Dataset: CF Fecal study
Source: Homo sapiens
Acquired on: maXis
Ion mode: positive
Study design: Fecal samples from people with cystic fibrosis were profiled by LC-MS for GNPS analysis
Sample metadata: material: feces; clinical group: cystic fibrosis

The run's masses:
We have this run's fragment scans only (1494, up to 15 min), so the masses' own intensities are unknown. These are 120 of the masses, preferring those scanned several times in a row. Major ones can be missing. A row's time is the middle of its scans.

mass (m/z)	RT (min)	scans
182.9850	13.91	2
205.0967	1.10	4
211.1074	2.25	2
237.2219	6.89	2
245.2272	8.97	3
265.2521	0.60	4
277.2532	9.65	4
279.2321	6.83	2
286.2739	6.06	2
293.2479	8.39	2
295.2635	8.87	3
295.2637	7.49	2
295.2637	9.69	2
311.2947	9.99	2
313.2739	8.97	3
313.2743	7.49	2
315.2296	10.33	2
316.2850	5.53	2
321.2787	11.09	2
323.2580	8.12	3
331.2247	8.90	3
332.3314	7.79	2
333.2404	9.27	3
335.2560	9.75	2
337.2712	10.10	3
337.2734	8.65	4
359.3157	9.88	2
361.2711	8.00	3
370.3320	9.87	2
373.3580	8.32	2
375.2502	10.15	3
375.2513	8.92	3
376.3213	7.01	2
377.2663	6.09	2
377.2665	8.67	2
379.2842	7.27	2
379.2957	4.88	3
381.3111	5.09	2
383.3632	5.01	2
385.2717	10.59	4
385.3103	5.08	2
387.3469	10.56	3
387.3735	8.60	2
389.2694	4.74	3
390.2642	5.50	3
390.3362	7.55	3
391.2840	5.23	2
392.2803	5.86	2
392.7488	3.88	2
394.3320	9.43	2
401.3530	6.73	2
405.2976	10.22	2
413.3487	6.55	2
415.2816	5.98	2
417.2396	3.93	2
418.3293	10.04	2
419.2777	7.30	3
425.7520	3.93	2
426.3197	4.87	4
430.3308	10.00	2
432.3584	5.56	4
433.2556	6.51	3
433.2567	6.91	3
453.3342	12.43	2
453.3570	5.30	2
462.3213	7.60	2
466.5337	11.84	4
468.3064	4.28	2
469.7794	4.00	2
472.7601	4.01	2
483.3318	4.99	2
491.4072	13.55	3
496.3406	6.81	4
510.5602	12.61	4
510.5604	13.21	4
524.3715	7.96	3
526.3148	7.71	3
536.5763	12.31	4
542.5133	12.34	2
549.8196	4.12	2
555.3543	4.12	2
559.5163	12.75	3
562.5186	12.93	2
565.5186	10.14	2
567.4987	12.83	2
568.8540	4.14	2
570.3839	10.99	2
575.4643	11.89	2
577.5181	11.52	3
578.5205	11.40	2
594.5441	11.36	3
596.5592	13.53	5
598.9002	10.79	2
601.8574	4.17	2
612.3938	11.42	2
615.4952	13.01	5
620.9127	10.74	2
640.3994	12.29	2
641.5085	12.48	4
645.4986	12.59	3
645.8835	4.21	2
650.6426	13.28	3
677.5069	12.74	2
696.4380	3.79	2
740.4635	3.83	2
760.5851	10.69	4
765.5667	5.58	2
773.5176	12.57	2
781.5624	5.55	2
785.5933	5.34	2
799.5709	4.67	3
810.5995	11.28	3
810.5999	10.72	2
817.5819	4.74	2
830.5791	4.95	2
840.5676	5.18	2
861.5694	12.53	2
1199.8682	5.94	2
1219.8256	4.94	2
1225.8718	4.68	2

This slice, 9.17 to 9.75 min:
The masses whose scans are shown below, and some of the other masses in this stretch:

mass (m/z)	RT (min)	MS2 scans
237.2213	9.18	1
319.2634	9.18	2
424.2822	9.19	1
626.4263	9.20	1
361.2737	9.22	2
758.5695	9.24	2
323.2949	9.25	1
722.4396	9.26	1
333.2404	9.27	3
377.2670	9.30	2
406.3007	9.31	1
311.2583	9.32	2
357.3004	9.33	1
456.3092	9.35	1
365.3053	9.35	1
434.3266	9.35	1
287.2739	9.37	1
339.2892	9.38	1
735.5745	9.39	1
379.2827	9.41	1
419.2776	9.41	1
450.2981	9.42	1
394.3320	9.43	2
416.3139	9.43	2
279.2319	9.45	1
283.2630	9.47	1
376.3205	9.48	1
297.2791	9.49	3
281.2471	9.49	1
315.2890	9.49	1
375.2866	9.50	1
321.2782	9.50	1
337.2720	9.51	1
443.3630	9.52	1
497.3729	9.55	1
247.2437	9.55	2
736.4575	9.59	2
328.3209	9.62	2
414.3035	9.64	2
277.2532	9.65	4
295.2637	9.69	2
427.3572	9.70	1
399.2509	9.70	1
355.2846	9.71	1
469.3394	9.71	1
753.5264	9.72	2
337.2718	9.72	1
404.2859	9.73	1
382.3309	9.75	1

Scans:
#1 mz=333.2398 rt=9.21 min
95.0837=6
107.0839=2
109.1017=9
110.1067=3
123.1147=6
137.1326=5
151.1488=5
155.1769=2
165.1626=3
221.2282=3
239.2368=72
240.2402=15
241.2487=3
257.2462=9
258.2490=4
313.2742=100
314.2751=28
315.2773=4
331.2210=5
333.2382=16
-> Ion formula C19H34NaO3+; adduct and structure open. Another ion of the same compound would help confirm this. Much of the strong signal is not assigned to this ion.

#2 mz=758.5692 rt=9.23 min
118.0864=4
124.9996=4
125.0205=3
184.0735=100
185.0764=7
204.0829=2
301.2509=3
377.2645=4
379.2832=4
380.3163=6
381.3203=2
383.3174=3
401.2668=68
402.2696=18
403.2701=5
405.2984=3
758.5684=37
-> PC 34:2, C42H80NO8P, [M+H]+; phosphatidylcholine by its class-specific fragments.
Peak assignments:
184.0735: C5H15NO4P+
380.3163: C23H42NO3+
758.5684: C42H81NO8P+ (precursor)

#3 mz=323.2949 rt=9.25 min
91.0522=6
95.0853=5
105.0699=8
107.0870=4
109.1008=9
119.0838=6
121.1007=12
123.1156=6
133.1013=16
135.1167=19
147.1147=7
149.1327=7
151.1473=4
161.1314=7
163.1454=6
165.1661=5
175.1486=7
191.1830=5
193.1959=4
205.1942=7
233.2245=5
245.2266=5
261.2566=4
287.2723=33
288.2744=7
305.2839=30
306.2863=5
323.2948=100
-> Ion formula C21H39O2+; adduct and structure open.
Peak assignments:
95.0853: C7H11+
105.0699: C8H9+
109.1008: C8H13+
121.1007: C9H13+
123.1156: C9H15+
133.1013: C10H13+
135.1167: C10H15+
149.1327: C11H17+
151.1473: C11H19+
161.1314: C12H17+
175.1486: C13H19+
193.1959: C14H25+
205.1942: C15H25+
233.2245: C17H29+
245.2266: C18H29+
261.2566: C19H33+
287.2723: C21H35+
305.2839: C21H37O+
323.2948: C21H39O2+ (precursor)

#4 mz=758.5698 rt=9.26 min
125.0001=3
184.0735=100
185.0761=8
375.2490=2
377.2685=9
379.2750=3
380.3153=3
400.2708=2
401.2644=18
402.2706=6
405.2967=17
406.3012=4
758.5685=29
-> phosphatidylcholine; PC 34:2; C42H80NO8P; [M+H]+.
Peak assignments:
184.0735: C5H15NO4P+
377.2685: C23H37O4+
401.2644: C18H42O7P+
405.2967: C25H41O4+
758.5685: C42H81NO8P+ (precursor)

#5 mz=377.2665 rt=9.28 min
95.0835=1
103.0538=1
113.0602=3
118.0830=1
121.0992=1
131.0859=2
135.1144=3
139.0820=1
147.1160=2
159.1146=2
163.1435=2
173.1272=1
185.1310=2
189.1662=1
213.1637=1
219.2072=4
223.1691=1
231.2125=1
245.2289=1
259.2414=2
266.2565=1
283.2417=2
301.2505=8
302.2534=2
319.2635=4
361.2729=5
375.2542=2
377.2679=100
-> Ion formula probably C21H38NaO4+. This scan alone may not settle the call.
Peak assignments:
103.0538: C8H7+
113.0602: C6H9O2+
131.0859: C10H11+
147.1160: C11H15+
223.1691: C14H23O2+
259.2414: C19H31+
283.2417: C21H31+
319.2635: C21H35O2+
377.2679: C21H38NaO4+ (precursor)

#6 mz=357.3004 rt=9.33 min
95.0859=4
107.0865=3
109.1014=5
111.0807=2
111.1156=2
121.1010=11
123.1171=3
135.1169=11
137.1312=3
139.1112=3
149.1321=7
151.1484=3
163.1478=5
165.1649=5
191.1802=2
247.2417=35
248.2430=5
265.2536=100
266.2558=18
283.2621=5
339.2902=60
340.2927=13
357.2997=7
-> Level 3: C21H40O4 | [M+H]+ | MG 18:1 or isomer.
Peak assignments:
95.0859: C7H11+
107.0865: C8H11+
109.1014: C8H13+
111.0807: C7H11O+
111.1156: C8H15+
121.1010: C9H13+
123.1171: C9H15+
135.1169: C10H15+
137.1312: C10H17+
139.1112: C9H15O+
149.1321: C11H17+
151.1484: C11H19+
163.1478: C12H19+
191.1802: C14H23+
247.2417: C18H31+
265.2536: C18H33O+
283.2621: C18H35O2+
339.2902: C21H39O3+
357.2997: C21H41O4+ (precursor)

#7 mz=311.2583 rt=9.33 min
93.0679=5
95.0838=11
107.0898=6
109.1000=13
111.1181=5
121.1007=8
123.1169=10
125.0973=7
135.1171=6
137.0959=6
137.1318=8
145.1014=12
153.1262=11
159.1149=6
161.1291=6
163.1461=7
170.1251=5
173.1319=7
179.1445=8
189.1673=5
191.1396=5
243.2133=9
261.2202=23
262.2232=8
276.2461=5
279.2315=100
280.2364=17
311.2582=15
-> Tentatively the lipid FA 18:2;O methyl ester (C19H34O3, [M+H]+).
Peak assignments:
109.1000: C8H13+
121.1007: C9H13+
123.1169: C9H15+
135.1171: C10H15+
137.0959: C9H13O+
137.1318: C10H17+
145.1014: C11H13+
153.1262: C10H17O+
261.2202: C18H29O+
279.2315: C18H31O2+
311.2582: C19H35O3+ (precursor)

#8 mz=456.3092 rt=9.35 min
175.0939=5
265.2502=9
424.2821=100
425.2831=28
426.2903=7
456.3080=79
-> Ion C26H43NNaO4+, likely [M+Na]+ of C26H43NO4; structure open. Another ion of the same compound would help confirm this.
Peak assignments:
265.2502: C16H34NaO+
424.2821: C25H39NNaO3+
456.3080: C26H43NNaO4+ (precursor)

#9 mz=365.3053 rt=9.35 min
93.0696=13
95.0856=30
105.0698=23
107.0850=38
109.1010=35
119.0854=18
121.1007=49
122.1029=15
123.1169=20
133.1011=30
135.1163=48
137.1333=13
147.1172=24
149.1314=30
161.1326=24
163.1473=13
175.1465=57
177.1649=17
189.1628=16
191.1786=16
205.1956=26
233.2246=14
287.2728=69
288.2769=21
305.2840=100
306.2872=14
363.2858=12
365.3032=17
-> Ion formula C23H41O3+; adduct and structure open.
Peak assignments:
93.0696: C7H9+
95.0856: C7H11+
105.0698: C8H9+
107.0850: C8H11+
109.1010: C8H13+
119.0854: C9H11+
121.1007: C9H13+
123.1169: C9H15+
133.1011: C10H13+
135.1163: C10H15+
137.1333: C10H17+
147.1172: C11H15+
149.1314: C11H17+
161.1326: C12H17+
163.1473: C12H19+
189.1628: C14H21+
191.1786: C14H23+
205.1956: C15H25+
233.2246: C17H29+
287.2728: C21H35+
305.2840: C21H37O+
365.3032: C23H41O3+ (precursor)

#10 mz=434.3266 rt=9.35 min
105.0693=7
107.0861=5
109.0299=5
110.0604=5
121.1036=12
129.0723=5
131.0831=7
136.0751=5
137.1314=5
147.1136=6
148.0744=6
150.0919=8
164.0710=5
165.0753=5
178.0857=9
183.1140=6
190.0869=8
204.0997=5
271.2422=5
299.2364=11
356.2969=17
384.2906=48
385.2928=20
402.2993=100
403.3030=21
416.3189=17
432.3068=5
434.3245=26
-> Elutes with scan 8, and the two masses fit one molecule, C26H43NO4, as [M+Na]+ there and [M+H]+ here. The ion is then C26H44NO4+.
Peak assignments:
105.0693: C8H9+
107.0861: C8H11+
110.0604: C6H8NO+
136.0751: C8H10NO+
137.1314: C10H17+
148.0744: C9H10NO+
150.0919: C9H12NO+
164.0710: C9H10NO2+
178.0857: C10H12NO2+
190.0869: C11H12NO2+
271.2422: C20H31+
299.2364: C21H31O+
384.2906: C25H38NO2+
402.2993: C25H40NO3+
434.3245: C26H44NO4+ (precursor)

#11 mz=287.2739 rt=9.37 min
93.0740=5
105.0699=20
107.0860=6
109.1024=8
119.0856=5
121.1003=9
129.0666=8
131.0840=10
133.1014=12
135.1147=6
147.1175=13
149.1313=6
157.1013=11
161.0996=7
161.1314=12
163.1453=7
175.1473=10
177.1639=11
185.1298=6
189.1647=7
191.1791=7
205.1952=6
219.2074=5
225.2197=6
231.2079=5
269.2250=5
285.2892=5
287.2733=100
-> Ion formula C21H35+; adduct and structure open.
Peak assignments:
105.0699: C8H9+
107.0860: C8H11+
119.0856: C9H11+
121.1003: C9H13+
133.1014: C10H13+
147.1175: C11H15+
149.1313: C11H17+
161.1314: C12H17+
175.1473: C13H19+
177.1639: C13H21+
189.1647: C14H21+
191.1791: C14H23+
205.1952: C15H25+
287.2733: C21H35+ (precursor)

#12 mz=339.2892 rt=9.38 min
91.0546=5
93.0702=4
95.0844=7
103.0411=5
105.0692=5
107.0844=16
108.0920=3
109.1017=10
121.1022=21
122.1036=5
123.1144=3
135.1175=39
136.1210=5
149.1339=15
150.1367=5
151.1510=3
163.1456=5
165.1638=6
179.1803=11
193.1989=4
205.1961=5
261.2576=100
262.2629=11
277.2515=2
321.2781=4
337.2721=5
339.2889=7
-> Appears at about the same time as scan 6, and the two masses fit one molecule, C21H40O4, as [M+H]+ there and [M+H-H2O]+ here. That would make the ion C21H39O3+.
Peak assignments:
91.0546: C7H7+
93.0702: C7H9+
95.0844: C7H11+
105.0692: C8H9+
107.0844: C8H11+
109.1017: C8H13+
135.1175: C10H15+
165.1638: C12H21+
179.1803: C13H23+
205.1961: C15H25+
261.2576: C19H33+
339.2889: C21H39O3+ (precursor)

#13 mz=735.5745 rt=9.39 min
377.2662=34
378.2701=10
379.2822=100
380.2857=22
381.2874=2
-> Elutes with scan 6, and together they fit one molecule, C21H40O4, as [M+H]+ there and [2M+Na]+ here. The ion is then C42H80NaO8+.

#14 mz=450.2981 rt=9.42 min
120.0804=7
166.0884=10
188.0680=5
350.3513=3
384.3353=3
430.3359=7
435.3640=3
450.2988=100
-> Ion formula probably C27H41NNaO3+.

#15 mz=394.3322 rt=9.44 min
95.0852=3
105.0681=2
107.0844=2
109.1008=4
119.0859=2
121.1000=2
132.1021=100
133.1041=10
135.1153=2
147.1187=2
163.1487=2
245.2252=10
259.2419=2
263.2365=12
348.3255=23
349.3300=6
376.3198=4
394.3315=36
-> Likely the lipid FA 18:2 amide of leucine (C24H43NO3, [M+H]+).
Peak assignments:
132.1021: C6H14NO2+
245.2252: C18H29+
263.2365: C18H31O+
348.3255: C23H42NO+
376.3198: C24H42NO2+
394.3315: C24H44NO3+ (precursor)

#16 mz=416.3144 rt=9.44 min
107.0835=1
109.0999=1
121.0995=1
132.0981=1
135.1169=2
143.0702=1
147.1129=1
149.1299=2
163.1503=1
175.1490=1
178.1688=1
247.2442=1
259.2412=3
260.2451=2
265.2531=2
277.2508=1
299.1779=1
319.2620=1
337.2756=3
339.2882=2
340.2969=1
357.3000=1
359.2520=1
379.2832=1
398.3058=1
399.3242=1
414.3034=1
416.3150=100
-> Comes out with scan 15, and together they fit one molecule, C24H43NO3, as [M+H]+ there and [M+Na]+ here. Tentatively the lipid FA 18:2 amide of leucine (C24H43NO3, [M+Na]+). Another ion of the same compound would help confirm this.
Peak assignments:
109.0999: C8H13+
135.1169: C10H15+
143.0702: C7H11O3+
175.1490: C13H19+
259.2412: C19H31+
265.2531: C18H33O+
340.2969: C22H39NNa+
416.3150: C24H43NNaO3+ (precursor)

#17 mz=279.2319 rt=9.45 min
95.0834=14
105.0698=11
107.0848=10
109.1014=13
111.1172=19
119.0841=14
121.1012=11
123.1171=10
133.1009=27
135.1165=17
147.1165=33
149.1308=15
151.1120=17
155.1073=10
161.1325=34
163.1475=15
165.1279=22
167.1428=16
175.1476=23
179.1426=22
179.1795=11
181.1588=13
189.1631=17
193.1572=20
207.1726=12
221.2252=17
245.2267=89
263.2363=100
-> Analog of FA 18:2 ethyl ester; mass difference -30.0470, -C2H6. Formula C18H30O2, [M+H]+. The scaffold is a hypothesis.
Peak assignments:
105.0698: C8H9+
107.0848: C8H11+
109.1014: C8H13+
111.1172: C8H15+
121.1012: C9H13+
123.1171: C9H15+
133.1009: C10H13+
135.1165: C10H15+
147.1165: C11H15+
151.1120: C10H15O+
155.1073: C9H15O2+
161.1325: C12H17+
163.1475: C12H19+
165.1279: C11H17O+
167.1428: C11H19O+
175.1476: C13H19+
179.1426: C12H19O+
179.1795: C13H23+
181.1588: C12H21O+
189.1631: C14H21+
193.1572: C13H21O+
207.1726: C14H23O+
221.2252: C16H29+

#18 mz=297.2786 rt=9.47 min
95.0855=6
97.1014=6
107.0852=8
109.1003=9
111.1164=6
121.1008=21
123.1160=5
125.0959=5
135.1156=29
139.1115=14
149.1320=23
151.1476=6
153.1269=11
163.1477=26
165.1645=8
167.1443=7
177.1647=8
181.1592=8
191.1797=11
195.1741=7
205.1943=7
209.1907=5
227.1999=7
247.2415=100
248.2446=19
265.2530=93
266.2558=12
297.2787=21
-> Ion C19H37O2+, likely [M+H]+ of C19H36O2; structure open.
Peak assignments:
95.0855: C7H11+
97.1014: C7H13+
107.0852: C8H11+
109.1003: C8H13+
111.1164: C8H15+
121.1008: C9H13+
123.1160: C9H15+
125.0959: C8H13O+
135.1156: C10H15+
139.1115: C9H15O+
149.1320: C11H17+
151.1476: C11H19+
153.1269: C10H17O+
163.1477: C12H19+
165.1645: C12H21+
181.1592: C12H21O+
195.1741: C13H23O+
209.1907: C14H25O+
227.1999: C14H27O2+
247.2415: C18H31+
265.2530: C18H33O+
297.2787: C19H37O2+ (precursor)

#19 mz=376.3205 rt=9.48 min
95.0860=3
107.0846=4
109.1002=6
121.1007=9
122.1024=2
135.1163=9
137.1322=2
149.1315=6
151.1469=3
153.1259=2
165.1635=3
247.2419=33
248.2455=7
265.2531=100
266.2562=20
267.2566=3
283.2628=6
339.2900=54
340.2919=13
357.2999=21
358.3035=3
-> Ion formula probably C24H42NO2+. This scan alone may not settle the call.
Peak assignments:
109.1002: C8H13+
121.1007: C9H13+
135.1163: C10H15+
149.1315: C11H17+
247.2419: C18H31+
265.2531: C18H33O+
283.2628: C18H35O2+
339.2900: C24H37N+•
357.2999: C24H39NO+•
Structure candidates for C24H41NO2 [M+H]+, most likely first:
N-[2-(4-hydroxyphenyl)ethyl]hexadecanamide, CCCCCCCCCCCCCCCC(=O)NCCc1ccc(O)cc1, p=14%
CCCCCCCCCCCCCCCC(=O)NCCc1cccc(O)c1 (in silico), p=5%
N-[(4-methoxyphenyl)methyl]hexadecanamide, CCCCCCCCCCCCCCCC(=O)NCc1ccc(OC)cc1, p=3%
something else, p=78%

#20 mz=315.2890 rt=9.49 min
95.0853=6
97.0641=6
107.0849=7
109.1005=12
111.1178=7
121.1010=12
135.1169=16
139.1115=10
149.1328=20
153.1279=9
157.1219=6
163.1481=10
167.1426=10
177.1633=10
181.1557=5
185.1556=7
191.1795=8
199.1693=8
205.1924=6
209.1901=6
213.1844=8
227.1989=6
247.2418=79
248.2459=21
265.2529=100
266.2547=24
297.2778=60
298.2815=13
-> Ion C19H39O3+, likely [M+H]+ of C19H38O3; structure open.
Peak assignments:
95.0853: C7H11+
97.0641: C6H9O+
107.0849: C8H11+
109.1005: C8H13+
111.1178: C8H15+
121.1010: C9H13+
135.1169: C10H15+
139.1115: C9H15O+
149.1328: C11H17+
153.1279: C10H17O+
157.1219: C9H17O2+
163.1481: C12H19+
167.1426: C11H19O+
199.1693: C12H23O2+
213.1844: C13H25O2+
227.1989: C14H27O2+
247.2418: C18H31+
265.2529: C18H33O+
297.2778: C19H37O2+
Structure candidates for C19H38O3 [M+H]+, most likely first:
methyl 10-hydroxyoctadecanoate, CCCCCCCCC(O)CCCCCCCCC(=O)OC, p=15%
methyl 11-hydroxyoctadecanoate, CCCCCCCC(O)CCCCCCCCCC(=O)OC, p=11%
Methyl 12-hydroxyoctadecanoate, CCCCCCC(O)CCCCCCCCCCC(=O)OC, p=9%
methyl 13-hydroxyoctadecanoate, CCCCCC(O)CCCCCCCCCCCC(=O)OC, p=9%
methyl (9R)-9-hydroxyoctadecanoate, CCCCCCCCCC(O)CCCCCCCC(=O)OC, p=9%
something else, p=47%

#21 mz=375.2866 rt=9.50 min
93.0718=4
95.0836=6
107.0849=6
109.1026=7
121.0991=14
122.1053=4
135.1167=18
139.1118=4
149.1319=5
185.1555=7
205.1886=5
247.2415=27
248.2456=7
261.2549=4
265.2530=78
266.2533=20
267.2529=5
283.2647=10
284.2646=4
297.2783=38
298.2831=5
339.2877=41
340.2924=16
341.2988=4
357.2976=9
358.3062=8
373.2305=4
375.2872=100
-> Low-mass fragments fit 149.1319 C11H17+, 135.1167 C10H15+, 107.0849 C8H11+. Ranked ion formulas (unconfirmed): C22H40NaO3+, score 0.10.

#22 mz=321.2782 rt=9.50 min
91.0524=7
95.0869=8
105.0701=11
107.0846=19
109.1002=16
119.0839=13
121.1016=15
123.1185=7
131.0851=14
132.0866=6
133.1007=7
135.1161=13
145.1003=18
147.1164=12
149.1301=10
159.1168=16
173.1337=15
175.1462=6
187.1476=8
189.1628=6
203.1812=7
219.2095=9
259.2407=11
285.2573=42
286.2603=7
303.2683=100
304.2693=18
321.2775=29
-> Tentatively the lipid FA 21:3 (C21H36O2, [M+H]+).
Peak assignments:
105.0701: C8H9+
107.0846: C8H11+
109.1002: C8H13+
121.1016: C9H13+
131.0851: C10H11+
133.1007: C10H13+
135.1161: C10H15+
145.1003: C11H13+
147.1164: C11H15+
159.1168: C12H15+
189.1628: C14H21+
219.2095: C16H27+
259.2407: C19H31+
285.2573: C21H33+
303.2683: C21H35O+
321.2775: C21H37O2+ (precursor)

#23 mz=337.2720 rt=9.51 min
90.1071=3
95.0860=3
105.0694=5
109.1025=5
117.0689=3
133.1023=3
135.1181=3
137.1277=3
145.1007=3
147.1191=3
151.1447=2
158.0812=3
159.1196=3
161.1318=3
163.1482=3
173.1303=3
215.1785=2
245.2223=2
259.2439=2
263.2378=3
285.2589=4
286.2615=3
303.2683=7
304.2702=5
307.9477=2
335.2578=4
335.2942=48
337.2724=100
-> Elutes with scan 20, and together they fit one molecule, C19H38O3, as [M+H]+ there and [M+Na]+ here. Without that clue: Ion formula probably C21H37O3+. This scan alone may not settle the call.

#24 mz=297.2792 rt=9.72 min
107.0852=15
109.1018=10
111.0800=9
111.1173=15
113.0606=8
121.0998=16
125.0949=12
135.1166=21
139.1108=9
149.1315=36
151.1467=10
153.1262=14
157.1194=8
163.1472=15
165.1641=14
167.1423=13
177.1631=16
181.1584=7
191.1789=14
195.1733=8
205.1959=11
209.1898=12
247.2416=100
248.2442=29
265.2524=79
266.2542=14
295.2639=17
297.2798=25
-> Ion C19H37O2+, likely [M+H]+ of C19H36O2; structure open.
Peak assignments:
107.0852: C8H11+
109.1018: C8H13+
111.0800: C7H11O+
111.1173: C8H15+
113.0606: C6H9O2+
125.0949: C8H13O+
135.1166: C10H15+
139.1108: C9H15O+
149.1315: C11H17+
153.1262: C10H17O+
163.1472: C12H19+
165.1641: C12H21+
167.1423: C11H19O+
181.1584: C12H21O+
195.1733: C13H23O+
209.1898: C14H25O+
247.2416: C18H31+
265.2524: C18H33O+
297.2798: C19H37O2+ (precursor)

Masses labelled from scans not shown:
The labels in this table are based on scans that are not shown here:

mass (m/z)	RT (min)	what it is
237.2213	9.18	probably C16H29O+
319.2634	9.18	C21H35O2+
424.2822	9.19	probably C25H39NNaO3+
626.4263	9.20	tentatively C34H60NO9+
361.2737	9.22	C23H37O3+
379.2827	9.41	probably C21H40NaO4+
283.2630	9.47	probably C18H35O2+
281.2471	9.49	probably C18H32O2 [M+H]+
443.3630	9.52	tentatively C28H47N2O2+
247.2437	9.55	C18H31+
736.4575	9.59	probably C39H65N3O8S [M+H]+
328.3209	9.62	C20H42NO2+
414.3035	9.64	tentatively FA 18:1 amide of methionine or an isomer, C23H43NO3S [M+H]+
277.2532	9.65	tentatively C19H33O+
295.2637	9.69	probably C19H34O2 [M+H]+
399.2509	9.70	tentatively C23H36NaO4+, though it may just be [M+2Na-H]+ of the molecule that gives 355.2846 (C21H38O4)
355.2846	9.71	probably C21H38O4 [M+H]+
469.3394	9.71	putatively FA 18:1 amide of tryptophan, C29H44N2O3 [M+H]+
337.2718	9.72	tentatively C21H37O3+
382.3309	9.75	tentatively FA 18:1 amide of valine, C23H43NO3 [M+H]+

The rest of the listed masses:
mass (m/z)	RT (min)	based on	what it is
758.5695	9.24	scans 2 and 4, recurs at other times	PC 34:2, C42H80NO8P [M+H]+ (perhaps background, or a peak's tail)
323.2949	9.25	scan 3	C21H39O2+
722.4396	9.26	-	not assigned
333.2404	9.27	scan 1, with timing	probably [M+Na]+ of the molecule that gives 311.2583 (tentatively FA 18:2;O methyl ester)
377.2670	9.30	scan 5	tentatively C21H38NaO4+
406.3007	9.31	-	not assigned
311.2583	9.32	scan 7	tentatively FA 18:2;O methyl ester, C19H34O3 [M+H]+
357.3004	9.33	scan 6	tentatively MG 18:1 or an isomer, C21H40O4 [M+H]+
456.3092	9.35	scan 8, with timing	probably [M+Na]+ of the molecule that gives 434.3266 (C26H43NO4)
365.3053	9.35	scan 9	C23H41O3+
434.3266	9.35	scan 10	probably C26H43NO4 [M+H]+
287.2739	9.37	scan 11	C21H35+
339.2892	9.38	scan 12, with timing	probably [M+H-H2O]+ of the molecule that gives 357.3004 (tentatively MG 18:1 or an isomer)
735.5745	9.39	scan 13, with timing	probably [2M+Na]+ of the molecule that gives 357.3004 (tentatively MG 18:1 or an isomer)
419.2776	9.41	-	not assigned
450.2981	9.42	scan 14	tentatively C27H41NNaO3+
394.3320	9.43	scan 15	likely FA 18:2 amide of leucine, C24H43NO3 [M+H]+
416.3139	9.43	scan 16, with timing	probably [M+Na]+ of the molecule that gives 394.3320 (likely FA 18:2 amide of leucine)
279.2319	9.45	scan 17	probably C18H30O2 [M+H]+
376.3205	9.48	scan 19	tentatively C24H42NO2+
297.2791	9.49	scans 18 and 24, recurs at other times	probably C19H36O2 [M+H]+ (perhaps background, or a peak's tail)
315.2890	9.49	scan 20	probably C19H38O3 [M+H]+
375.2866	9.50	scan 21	not assigned
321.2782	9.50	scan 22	tentatively FA 21:3, C21H36O2 [M+H]+
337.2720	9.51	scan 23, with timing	tentatively C21H37O3+, though it may just be [M+Na]+ of the molecule that gives 315.2890 (C19H38O3)
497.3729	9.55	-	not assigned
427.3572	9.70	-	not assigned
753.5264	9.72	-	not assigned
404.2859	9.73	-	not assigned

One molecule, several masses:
- At 9.32 min, 2 masses probably come from one molecule, tentatively FA 18:2;O methyl ester (C19H34O3): 311.2583 [M+H]+ and 333.2404 [M+Na]+.
- At 9.33 min, 3 masses probably come from one molecule, tentatively MG 18:1 or an isomer (C21H40O4): 357.3004 [M+H]+, 339.2892 [M+H-H2O]+ and 735.5745 [2M+Na]+.
- At 9.35 min, 2 masses probably come from one molecule, C26H43NO4: 434.3266 [M+H]+ and 456.3092 [M+Na]+.
- At 9.43 min, 2 masses probably come from one molecule, likely FA 18:2 amide of leucine (C24H43NO3): 394.3320 [M+H]+ and 416.3139 [M+Na]+.